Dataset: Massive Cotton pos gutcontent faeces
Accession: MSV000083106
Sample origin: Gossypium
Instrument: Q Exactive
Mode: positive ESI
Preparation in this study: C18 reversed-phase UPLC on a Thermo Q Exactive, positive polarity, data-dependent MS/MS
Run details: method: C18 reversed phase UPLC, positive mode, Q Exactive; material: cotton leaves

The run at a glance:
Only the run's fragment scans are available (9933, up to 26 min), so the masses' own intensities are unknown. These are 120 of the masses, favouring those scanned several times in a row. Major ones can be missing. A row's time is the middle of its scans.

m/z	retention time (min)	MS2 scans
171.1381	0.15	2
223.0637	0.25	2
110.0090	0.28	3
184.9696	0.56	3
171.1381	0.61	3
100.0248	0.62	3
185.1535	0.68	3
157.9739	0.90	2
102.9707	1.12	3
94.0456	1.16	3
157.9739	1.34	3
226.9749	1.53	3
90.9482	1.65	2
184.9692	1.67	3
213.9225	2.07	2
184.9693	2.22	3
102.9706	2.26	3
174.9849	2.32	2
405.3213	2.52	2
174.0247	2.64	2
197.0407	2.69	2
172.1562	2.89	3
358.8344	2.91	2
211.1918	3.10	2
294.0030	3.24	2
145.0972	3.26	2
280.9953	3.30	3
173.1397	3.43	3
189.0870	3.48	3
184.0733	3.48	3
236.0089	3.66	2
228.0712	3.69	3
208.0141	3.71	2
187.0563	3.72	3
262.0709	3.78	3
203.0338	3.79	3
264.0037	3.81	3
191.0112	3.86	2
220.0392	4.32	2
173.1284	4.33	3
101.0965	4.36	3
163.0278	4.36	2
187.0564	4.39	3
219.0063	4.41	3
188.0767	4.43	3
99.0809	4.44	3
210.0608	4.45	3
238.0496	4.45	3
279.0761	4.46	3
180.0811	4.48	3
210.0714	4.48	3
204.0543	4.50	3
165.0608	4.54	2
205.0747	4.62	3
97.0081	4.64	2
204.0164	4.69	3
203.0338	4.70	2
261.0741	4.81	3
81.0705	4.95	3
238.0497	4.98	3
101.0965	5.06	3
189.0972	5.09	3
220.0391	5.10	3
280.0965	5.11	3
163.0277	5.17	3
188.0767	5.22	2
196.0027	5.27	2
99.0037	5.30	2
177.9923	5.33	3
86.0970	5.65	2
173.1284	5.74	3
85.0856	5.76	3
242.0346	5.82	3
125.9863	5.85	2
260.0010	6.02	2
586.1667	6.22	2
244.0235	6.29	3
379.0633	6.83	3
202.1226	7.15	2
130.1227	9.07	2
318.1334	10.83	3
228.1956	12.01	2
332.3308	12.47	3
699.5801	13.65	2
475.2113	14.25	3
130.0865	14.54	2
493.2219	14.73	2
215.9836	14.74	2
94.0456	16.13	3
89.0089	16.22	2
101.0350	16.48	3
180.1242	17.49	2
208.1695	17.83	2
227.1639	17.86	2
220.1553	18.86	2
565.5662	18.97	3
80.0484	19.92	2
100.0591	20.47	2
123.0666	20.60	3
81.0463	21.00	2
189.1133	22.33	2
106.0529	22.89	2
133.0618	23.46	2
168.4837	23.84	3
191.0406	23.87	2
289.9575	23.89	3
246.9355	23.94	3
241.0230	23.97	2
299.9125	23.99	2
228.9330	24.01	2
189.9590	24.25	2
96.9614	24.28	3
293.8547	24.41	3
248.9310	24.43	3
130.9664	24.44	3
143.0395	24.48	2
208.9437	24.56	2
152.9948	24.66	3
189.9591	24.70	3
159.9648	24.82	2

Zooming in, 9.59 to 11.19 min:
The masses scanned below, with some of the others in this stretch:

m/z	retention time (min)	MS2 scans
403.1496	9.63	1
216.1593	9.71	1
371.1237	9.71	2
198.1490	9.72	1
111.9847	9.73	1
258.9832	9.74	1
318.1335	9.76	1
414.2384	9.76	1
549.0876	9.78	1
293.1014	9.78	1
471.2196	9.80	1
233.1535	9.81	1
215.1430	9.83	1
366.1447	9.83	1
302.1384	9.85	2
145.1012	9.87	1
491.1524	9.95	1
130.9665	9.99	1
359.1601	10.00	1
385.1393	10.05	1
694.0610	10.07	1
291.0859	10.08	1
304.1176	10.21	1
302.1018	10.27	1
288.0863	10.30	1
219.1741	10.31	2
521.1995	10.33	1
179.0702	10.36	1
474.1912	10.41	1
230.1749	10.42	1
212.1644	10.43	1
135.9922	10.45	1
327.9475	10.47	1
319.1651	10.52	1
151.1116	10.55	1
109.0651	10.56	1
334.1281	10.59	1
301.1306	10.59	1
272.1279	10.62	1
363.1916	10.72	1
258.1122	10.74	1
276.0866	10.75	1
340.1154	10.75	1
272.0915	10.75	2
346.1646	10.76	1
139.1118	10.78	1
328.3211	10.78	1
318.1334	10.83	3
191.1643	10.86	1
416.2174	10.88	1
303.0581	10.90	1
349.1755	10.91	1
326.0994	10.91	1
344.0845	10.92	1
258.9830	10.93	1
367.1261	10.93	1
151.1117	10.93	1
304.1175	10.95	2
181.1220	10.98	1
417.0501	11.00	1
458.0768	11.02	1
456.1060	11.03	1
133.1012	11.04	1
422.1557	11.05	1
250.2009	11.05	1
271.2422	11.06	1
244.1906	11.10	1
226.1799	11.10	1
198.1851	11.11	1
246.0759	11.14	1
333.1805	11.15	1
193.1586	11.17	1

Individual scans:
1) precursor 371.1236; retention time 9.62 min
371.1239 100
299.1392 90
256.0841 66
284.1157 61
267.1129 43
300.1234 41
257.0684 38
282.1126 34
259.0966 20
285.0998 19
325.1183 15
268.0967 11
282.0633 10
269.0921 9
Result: Fragment formulas: 299.1392 C17H19N2O3+, 267.1129 C16H15N2O2+. Ion formula C19H19N2O6+; adduct and structure open. (p = 0.95)

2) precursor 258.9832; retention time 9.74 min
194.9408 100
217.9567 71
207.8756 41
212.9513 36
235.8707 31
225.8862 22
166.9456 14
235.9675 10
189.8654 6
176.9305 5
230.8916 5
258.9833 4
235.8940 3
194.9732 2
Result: Reads as inorganic or metal-containing ion. (p = 0.80)

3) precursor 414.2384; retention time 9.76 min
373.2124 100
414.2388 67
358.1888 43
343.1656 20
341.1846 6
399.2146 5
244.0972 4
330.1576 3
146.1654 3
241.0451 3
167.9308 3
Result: Ranked ion formulas (unconfirmed): C23H32N3O4+ 0.88. If right, neutral C23H31N3O4, [M+H]+. Under C23H32N3O4+: assigned product ions: 373.2124 C21H29N2O4+, 343.1656 C19H23N2O4+.

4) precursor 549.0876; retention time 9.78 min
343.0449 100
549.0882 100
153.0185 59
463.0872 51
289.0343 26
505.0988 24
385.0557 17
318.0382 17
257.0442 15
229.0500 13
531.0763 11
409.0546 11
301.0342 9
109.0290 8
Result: Precursor loses CO2 to 505.0988. Low-mass fragments fit 109.0290 C6H5O2+. Ranked ion formulas (unconfirmed): C18H22N4O14P+ 0.08.

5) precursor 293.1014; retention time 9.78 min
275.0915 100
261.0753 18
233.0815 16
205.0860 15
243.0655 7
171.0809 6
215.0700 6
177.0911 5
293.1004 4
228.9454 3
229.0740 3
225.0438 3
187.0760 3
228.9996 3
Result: Fragments: 275.0915 C15H15O5+, 243.0655 C14H11O4+, 233.0815 C13H13O4+, 205.0860 C12H13O3+. Ion formula C15H17O6+; adduct and structure open. (p = 1.00)

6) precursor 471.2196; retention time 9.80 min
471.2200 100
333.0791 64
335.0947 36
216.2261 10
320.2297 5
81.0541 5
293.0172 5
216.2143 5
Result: Likely formula C21H36O10 ([M+Na]+, ion C21H36NaO10+).

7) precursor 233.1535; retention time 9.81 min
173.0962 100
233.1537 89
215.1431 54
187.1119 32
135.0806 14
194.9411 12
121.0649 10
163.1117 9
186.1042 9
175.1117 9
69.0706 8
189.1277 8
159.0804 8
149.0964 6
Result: Assigned ions: 215.1431 C15H19O+, 187.1119 C13H15O+, 173.0962 C12H13O+, 135.0806 C9H11O+. Ion formula C15H21O2+; adduct and structure open. (p = 1.00)

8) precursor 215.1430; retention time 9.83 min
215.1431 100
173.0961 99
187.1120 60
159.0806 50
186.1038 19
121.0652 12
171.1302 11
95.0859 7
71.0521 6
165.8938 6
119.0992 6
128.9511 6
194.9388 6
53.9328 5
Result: Peaks explained: 187.1120 C13H15O+, 173.0961 C12H13O+, 159.0806 C11H11O+, 121.0652 C8H9O+. Ion formula C15H19O+; adduct and structure open. (p = 0.99)

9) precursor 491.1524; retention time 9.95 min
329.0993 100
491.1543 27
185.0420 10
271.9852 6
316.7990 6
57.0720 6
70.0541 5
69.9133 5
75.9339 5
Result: Ion formula probably C22H28NaO11+.

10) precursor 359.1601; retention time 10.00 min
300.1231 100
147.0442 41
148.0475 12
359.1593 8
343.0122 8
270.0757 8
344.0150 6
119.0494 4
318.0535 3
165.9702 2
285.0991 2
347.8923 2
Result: Fragments: 300.1231 C17H18NO4+, 147.0442 C9H7O2+. Ion formula probably C19H23N2O5+. (p = 0.78)

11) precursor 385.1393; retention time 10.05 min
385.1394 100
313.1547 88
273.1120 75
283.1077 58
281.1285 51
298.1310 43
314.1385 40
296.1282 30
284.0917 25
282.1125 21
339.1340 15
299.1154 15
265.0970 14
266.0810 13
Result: Fragments: 339.1340 C19H19N2O4+, 296.1282 C18H18NO3+, 281.1285 C17H17N2O2+. Likely formula C20H20N2O6 ([M+H]+, ion C20H21N2O6+).

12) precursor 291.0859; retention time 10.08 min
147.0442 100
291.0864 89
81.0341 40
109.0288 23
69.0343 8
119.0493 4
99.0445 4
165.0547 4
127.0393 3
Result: Peaks explained: 147.0442 C9H7O2+, 109.0288 C6H5O2+, 81.0341 C5H5O+, 69.0343 C4H5O+. Ion formula C15H15O6+; adduct and structure open. (p = 0.99)

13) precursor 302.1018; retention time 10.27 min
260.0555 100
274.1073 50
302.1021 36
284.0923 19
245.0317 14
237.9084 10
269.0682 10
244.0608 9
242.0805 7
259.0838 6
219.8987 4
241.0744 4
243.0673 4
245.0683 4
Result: Precursor loses H2O to 284.0923, CO to 274.1073, C3H6 to 260.0555.

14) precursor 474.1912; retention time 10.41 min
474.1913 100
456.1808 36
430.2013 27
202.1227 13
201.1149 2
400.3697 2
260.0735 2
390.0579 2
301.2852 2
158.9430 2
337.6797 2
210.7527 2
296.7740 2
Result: Assigned product ions: 456.1808 C28H26NO5+, 202.1227 C13H16NO+. Ion formula probably C28H28NO6+. (p = 0.61).
Structure candidates for C28H27NO6 [M+H]+, most likely first: CCCCc1ccc(CC2=C(c3ccc4c(c3)OCO4)C(=O)OC2(O)c2ccc(OC)cc2)cn1, p=12%; something else, p=88%

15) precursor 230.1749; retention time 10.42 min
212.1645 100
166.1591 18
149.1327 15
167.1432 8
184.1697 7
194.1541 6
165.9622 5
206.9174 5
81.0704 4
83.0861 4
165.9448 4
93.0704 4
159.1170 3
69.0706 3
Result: Assigned product ions: 212.1645 C12H22NO2+, 166.1591 C11H20N+, 149.1327 C11H17+. Likely formula C12H23NO3 ([M+H]+, ion C12H24NO3+). (p = 0.96).
Structure candidates for C12H23NO3 [M+H]+, most likely first: 12-amino-12-oxododecanoic acid, NC(=O)CCCCCCCCCCC(=O)O (in silico), p=21%; something else, p=79%

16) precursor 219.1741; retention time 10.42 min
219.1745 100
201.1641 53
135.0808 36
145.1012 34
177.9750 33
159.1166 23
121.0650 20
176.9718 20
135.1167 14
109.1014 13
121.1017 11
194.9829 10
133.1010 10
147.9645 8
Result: Assigned product ions: 201.1641 C15H21+, 159.1166 C12H15+, 145.1012 C11H13+, 135.0808 C9H11O+. Ion formula C15H23O+; adduct and structure open. (p = 1.00).
Structure candidates for C15H22O [M+H]+, most likely first: Nootkatone, C=C(C)C1CCC2=CC(=O)CC(C)C2(C)C1, p=14%; something else, p=86%

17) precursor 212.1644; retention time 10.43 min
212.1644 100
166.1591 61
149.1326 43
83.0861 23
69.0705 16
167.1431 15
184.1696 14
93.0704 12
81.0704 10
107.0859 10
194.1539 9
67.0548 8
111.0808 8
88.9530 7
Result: Appears at about the same time as scan 15, and the two masses fit one molecule, C12H23NO3, as [M+H]+ there and [M+H-H2O]+ here. The ion is then C12H22NO2+.

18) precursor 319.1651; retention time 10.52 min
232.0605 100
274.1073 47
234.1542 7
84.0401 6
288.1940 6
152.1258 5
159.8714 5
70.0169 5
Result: Precursor loses C2H7N to 274.1073. Likely formula C17H22N2O4 ([M+H]+, ion C17H23N2O4+). (p = 0.74).
Structure candidates for C17H22N2O4 [M+H]+, most likely first: CCCOc1cc(C(=O)O)cc2ccc(=O)n(CCN(C)C)c12, p=20%; CC(C)Oc1cc(C(=O)O)cc2ccc(=O)n(CCN(C)C)c12, p=8%; something else, p=72%

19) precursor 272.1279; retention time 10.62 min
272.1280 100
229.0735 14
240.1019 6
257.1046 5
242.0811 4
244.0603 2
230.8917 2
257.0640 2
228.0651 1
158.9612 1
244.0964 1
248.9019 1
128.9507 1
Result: Precursor loses CH4O to 240.1019. Likely formula C16H17NO3 ([M+H]+, ion C16H18NO3+). (p = 0.73).
Structure candidates for C16H17NO3 [M+H]+, most likely first: 2-(2-methoxy-4-propan-2-ylphenyl)pyridine-4-carboxylic acid, COc1cc(C(C)C)ccc1-c1cc(C(=O)O)ccn1, p=4%; 5-(2-methoxy-5-propan-2-ylphenyl)pyridine-3-carboxylic acid, COc1ccc(C(C)C)cc1-c1cncc(C(=O)O)c1, p=3%; 2-(2-methoxy-5-propan-2-ylphenyl)pyridine-4-carboxylic acid, COc1ccc(C(C)C)cc1-c1cc(C(=O)O)ccn1, p=3%; something else, p=90%

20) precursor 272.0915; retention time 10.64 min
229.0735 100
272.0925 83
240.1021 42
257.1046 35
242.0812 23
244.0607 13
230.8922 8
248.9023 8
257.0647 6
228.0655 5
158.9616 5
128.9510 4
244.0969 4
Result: Precursor loses C2H4 to 244.0607, CH2O to 242.0812. Assigned ions: 244.0607 C13H10NO4+, 242.0812 C14H12NO3+. Ion formula probably C15H14NO4+. (p = 0.79).
Structure candidates for C15H13NO4 [M+H]+, most likely first: Pummeline, COc1cc(O)c2c(=O)c3ccc(O)cc3n(C)c2c1, p=13%; 4-hydroxy-2,7-dimethoxy-10H-acridin-9-one, COc1ccc2[nH]c3c(O)cc(OC)cc3c(=O)c2c1, p=5%; 4,5-dimethoxy-2-(pyridine-4-carbonyl)benzaldehyde, COc1cc(C=O)c(C(=O)c2ccncc2)cc1OC, p=4%; something else, p=78%

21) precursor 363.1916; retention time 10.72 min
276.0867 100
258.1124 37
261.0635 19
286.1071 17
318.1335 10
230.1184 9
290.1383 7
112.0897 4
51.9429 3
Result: Ion formula probably C19H27N2O5+.

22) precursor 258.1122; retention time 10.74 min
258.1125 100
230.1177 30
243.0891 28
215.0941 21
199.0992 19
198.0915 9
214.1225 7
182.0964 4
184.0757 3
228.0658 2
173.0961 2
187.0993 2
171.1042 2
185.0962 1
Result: Fragments: 230.1177 C14H16NO2+, 228.0658 C13H10NO3+, 214.1225 C14H16NO+, 198.0915 C13H12NO+, 184.0757 C12H10NO+, 182.0964 C13H12N+. Ion formula C15H16NO3+; adduct and structure open. (p = 1.00)

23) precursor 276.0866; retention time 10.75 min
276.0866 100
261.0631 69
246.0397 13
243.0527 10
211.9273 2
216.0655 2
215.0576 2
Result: Likely formula C14H13NO5 ([M+H]+, ion C14H14NO5+).

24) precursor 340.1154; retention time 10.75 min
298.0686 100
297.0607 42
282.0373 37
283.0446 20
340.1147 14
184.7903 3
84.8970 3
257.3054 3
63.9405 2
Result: Precursor loses C3H6 to 298.0686. Ion formula probably C17H19NNaO5+. This ion alone may not settle the call. (p = 0.86)

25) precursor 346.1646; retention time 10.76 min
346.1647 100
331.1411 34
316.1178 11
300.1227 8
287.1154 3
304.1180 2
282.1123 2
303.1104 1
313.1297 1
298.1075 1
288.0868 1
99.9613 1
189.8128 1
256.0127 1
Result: Ion formula probably C19H24NO5+.

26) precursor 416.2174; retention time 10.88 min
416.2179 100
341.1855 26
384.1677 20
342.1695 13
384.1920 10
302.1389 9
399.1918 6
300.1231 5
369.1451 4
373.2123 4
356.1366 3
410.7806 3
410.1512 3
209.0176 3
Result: Precursor loses NH3 to 399.1918, CH4O to 384.1920, HNCO to 373.2123.

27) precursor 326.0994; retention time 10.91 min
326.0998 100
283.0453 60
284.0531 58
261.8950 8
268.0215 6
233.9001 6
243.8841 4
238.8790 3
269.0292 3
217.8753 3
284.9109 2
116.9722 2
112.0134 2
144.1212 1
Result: Precursor loses C3H6 to 284.0531. Ranked ion formulas (unconfirmed): C13H16N3O7+ 0.09.

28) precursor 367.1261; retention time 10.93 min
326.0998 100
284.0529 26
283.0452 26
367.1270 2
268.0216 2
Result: No confident match or formula.

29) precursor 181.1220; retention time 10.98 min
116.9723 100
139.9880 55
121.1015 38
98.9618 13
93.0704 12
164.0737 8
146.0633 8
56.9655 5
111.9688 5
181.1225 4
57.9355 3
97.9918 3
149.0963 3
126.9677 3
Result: Precursor loses C2H4O2 to 121.1015. Ion formula probably C11H17O2+. This spectrum alone may not be enough to confirm it. Some main peaks are unassigned, so the spectrum may be mixed.

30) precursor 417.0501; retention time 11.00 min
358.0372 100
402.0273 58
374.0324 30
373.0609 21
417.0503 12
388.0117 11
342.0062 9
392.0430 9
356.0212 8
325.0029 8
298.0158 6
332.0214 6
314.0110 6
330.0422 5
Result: Precursor loses CO2 to 373.0609. Ranked ion formulas (unconfirmed): C17H13N4O7S+ 0.28.

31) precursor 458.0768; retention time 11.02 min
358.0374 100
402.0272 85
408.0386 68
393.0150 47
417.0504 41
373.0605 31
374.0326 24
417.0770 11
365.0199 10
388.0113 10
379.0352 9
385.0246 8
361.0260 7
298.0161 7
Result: Ranked ion formulas (unconfirmed): C18H20NO11S+ 0.29.

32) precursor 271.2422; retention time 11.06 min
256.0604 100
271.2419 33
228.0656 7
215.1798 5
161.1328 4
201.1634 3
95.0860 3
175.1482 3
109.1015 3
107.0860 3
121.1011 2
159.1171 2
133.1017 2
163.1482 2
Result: Ion formula C20H31+; adduct and structure open. This scan alone may not settle the call.

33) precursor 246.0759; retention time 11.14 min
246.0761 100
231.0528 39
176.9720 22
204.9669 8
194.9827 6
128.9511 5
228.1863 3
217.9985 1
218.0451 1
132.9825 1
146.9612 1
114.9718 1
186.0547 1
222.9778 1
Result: [M+H]+ of C13H11NO4; a weak lead is Haplopine, COc1c2ccoc2nc2c(OC)c(O)ccc12 or something close to it.

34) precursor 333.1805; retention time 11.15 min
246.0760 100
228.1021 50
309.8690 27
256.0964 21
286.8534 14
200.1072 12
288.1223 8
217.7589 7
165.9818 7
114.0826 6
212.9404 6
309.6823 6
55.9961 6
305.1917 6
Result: Fragment formulas: 228.1021 C14H14NO2+, 200.1072 C13H14NO+. Ion formula probably C18H25N2O4+.

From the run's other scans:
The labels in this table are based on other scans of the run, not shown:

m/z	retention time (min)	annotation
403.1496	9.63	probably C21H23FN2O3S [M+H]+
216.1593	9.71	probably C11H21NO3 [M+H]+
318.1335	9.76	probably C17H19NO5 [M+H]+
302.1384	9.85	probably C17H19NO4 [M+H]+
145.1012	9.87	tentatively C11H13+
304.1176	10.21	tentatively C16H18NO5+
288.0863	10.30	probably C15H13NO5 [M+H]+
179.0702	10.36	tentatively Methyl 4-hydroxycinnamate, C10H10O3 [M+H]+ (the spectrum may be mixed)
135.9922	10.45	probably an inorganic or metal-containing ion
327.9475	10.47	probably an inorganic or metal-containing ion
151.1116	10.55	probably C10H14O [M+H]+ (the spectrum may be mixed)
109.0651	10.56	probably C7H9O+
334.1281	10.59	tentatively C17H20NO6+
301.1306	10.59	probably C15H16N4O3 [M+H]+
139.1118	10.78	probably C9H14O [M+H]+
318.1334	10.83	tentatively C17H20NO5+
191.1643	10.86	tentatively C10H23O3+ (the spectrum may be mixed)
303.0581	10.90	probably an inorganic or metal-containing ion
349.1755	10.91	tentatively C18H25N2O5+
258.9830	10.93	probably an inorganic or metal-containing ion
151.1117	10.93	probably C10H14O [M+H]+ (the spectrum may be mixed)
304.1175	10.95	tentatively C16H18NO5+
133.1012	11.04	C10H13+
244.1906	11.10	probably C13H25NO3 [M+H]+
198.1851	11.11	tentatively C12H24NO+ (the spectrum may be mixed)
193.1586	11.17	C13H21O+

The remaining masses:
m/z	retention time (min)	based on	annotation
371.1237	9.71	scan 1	C19H19N2O6+
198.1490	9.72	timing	probably [M+H-H2O]+ of the molecule that gives 216.1593 (C11H21NO3)
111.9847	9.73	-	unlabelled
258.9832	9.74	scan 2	probably an inorganic or metal-containing ion
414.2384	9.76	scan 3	unlabelled
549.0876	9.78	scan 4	unlabelled
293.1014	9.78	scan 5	C15H17O6+
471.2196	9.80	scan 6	probably C21H36O10 [M+Na]+
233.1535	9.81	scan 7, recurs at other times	C15H21O2+ (perhaps background, or a peak's tail)
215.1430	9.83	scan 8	C15H19O+
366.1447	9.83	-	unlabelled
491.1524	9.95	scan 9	tentatively C22H28NaO11+
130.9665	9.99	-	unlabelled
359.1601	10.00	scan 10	tentatively C19H23N2O5+
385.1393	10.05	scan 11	probably C20H20N2O6 [M+H]+
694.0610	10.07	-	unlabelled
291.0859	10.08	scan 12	C15H15O6+
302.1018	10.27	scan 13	unlabelled
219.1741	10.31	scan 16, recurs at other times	C15H23O+ (perhaps background, or a peak's tail)
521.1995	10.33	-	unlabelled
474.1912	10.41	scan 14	tentatively C28H28NO6+
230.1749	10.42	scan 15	probably C12H23NO3 [M+H]+
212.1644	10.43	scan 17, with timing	probably [M+H-H2O]+ of the molecule that gives 230.1749 (C12H23NO3)
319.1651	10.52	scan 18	probably C17H22N2O4 [M+H]+
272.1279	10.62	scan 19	probably C16H17NO3 [M+H]+
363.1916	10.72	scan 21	tentatively C19H27N2O5+
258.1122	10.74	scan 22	C15H16NO3+
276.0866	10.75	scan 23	probably C14H13NO5 [M+H]+
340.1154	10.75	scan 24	tentatively C17H19NNaO5+
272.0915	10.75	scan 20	tentatively C15H14NO4+
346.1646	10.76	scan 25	tentatively C19H24NO5+
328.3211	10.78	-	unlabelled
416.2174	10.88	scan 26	unlabelled
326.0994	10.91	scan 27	unlabelled
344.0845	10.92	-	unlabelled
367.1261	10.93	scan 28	unlabelled
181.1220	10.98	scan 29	tentatively C11H17O2+ (the spectrum may be mixed)
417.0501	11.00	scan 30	unlabelled
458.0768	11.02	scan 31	unlabelled
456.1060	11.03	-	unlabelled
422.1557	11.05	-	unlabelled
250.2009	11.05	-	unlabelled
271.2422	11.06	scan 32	probably C20H31+
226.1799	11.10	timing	probably [M+H-H2O]+ of the molecule that gives 244.1906 (C13H25NO3)
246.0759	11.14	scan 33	tentatively Haplopine or an isomer, C13H11NO4 [M+H]+
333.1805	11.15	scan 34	tentatively C18H25N2O4+

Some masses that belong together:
- At 9.71 min, 2 masses probably come from one molecule, C11H21NO3: 216.1593 [M+H]+ and 198.1490 [M+H-H2O]+.
- At 10.42 min, 2 masses probably come from one molecule, C12H23NO3: 230.1749 [M+H]+ and 212.1644 [M+H-H2O]+.
- At 11.10 min, 2 masses probably come from one molecule, C13H25NO3: 244.1906 [M+H]+ and 226.1799 [M+H-H2O]+.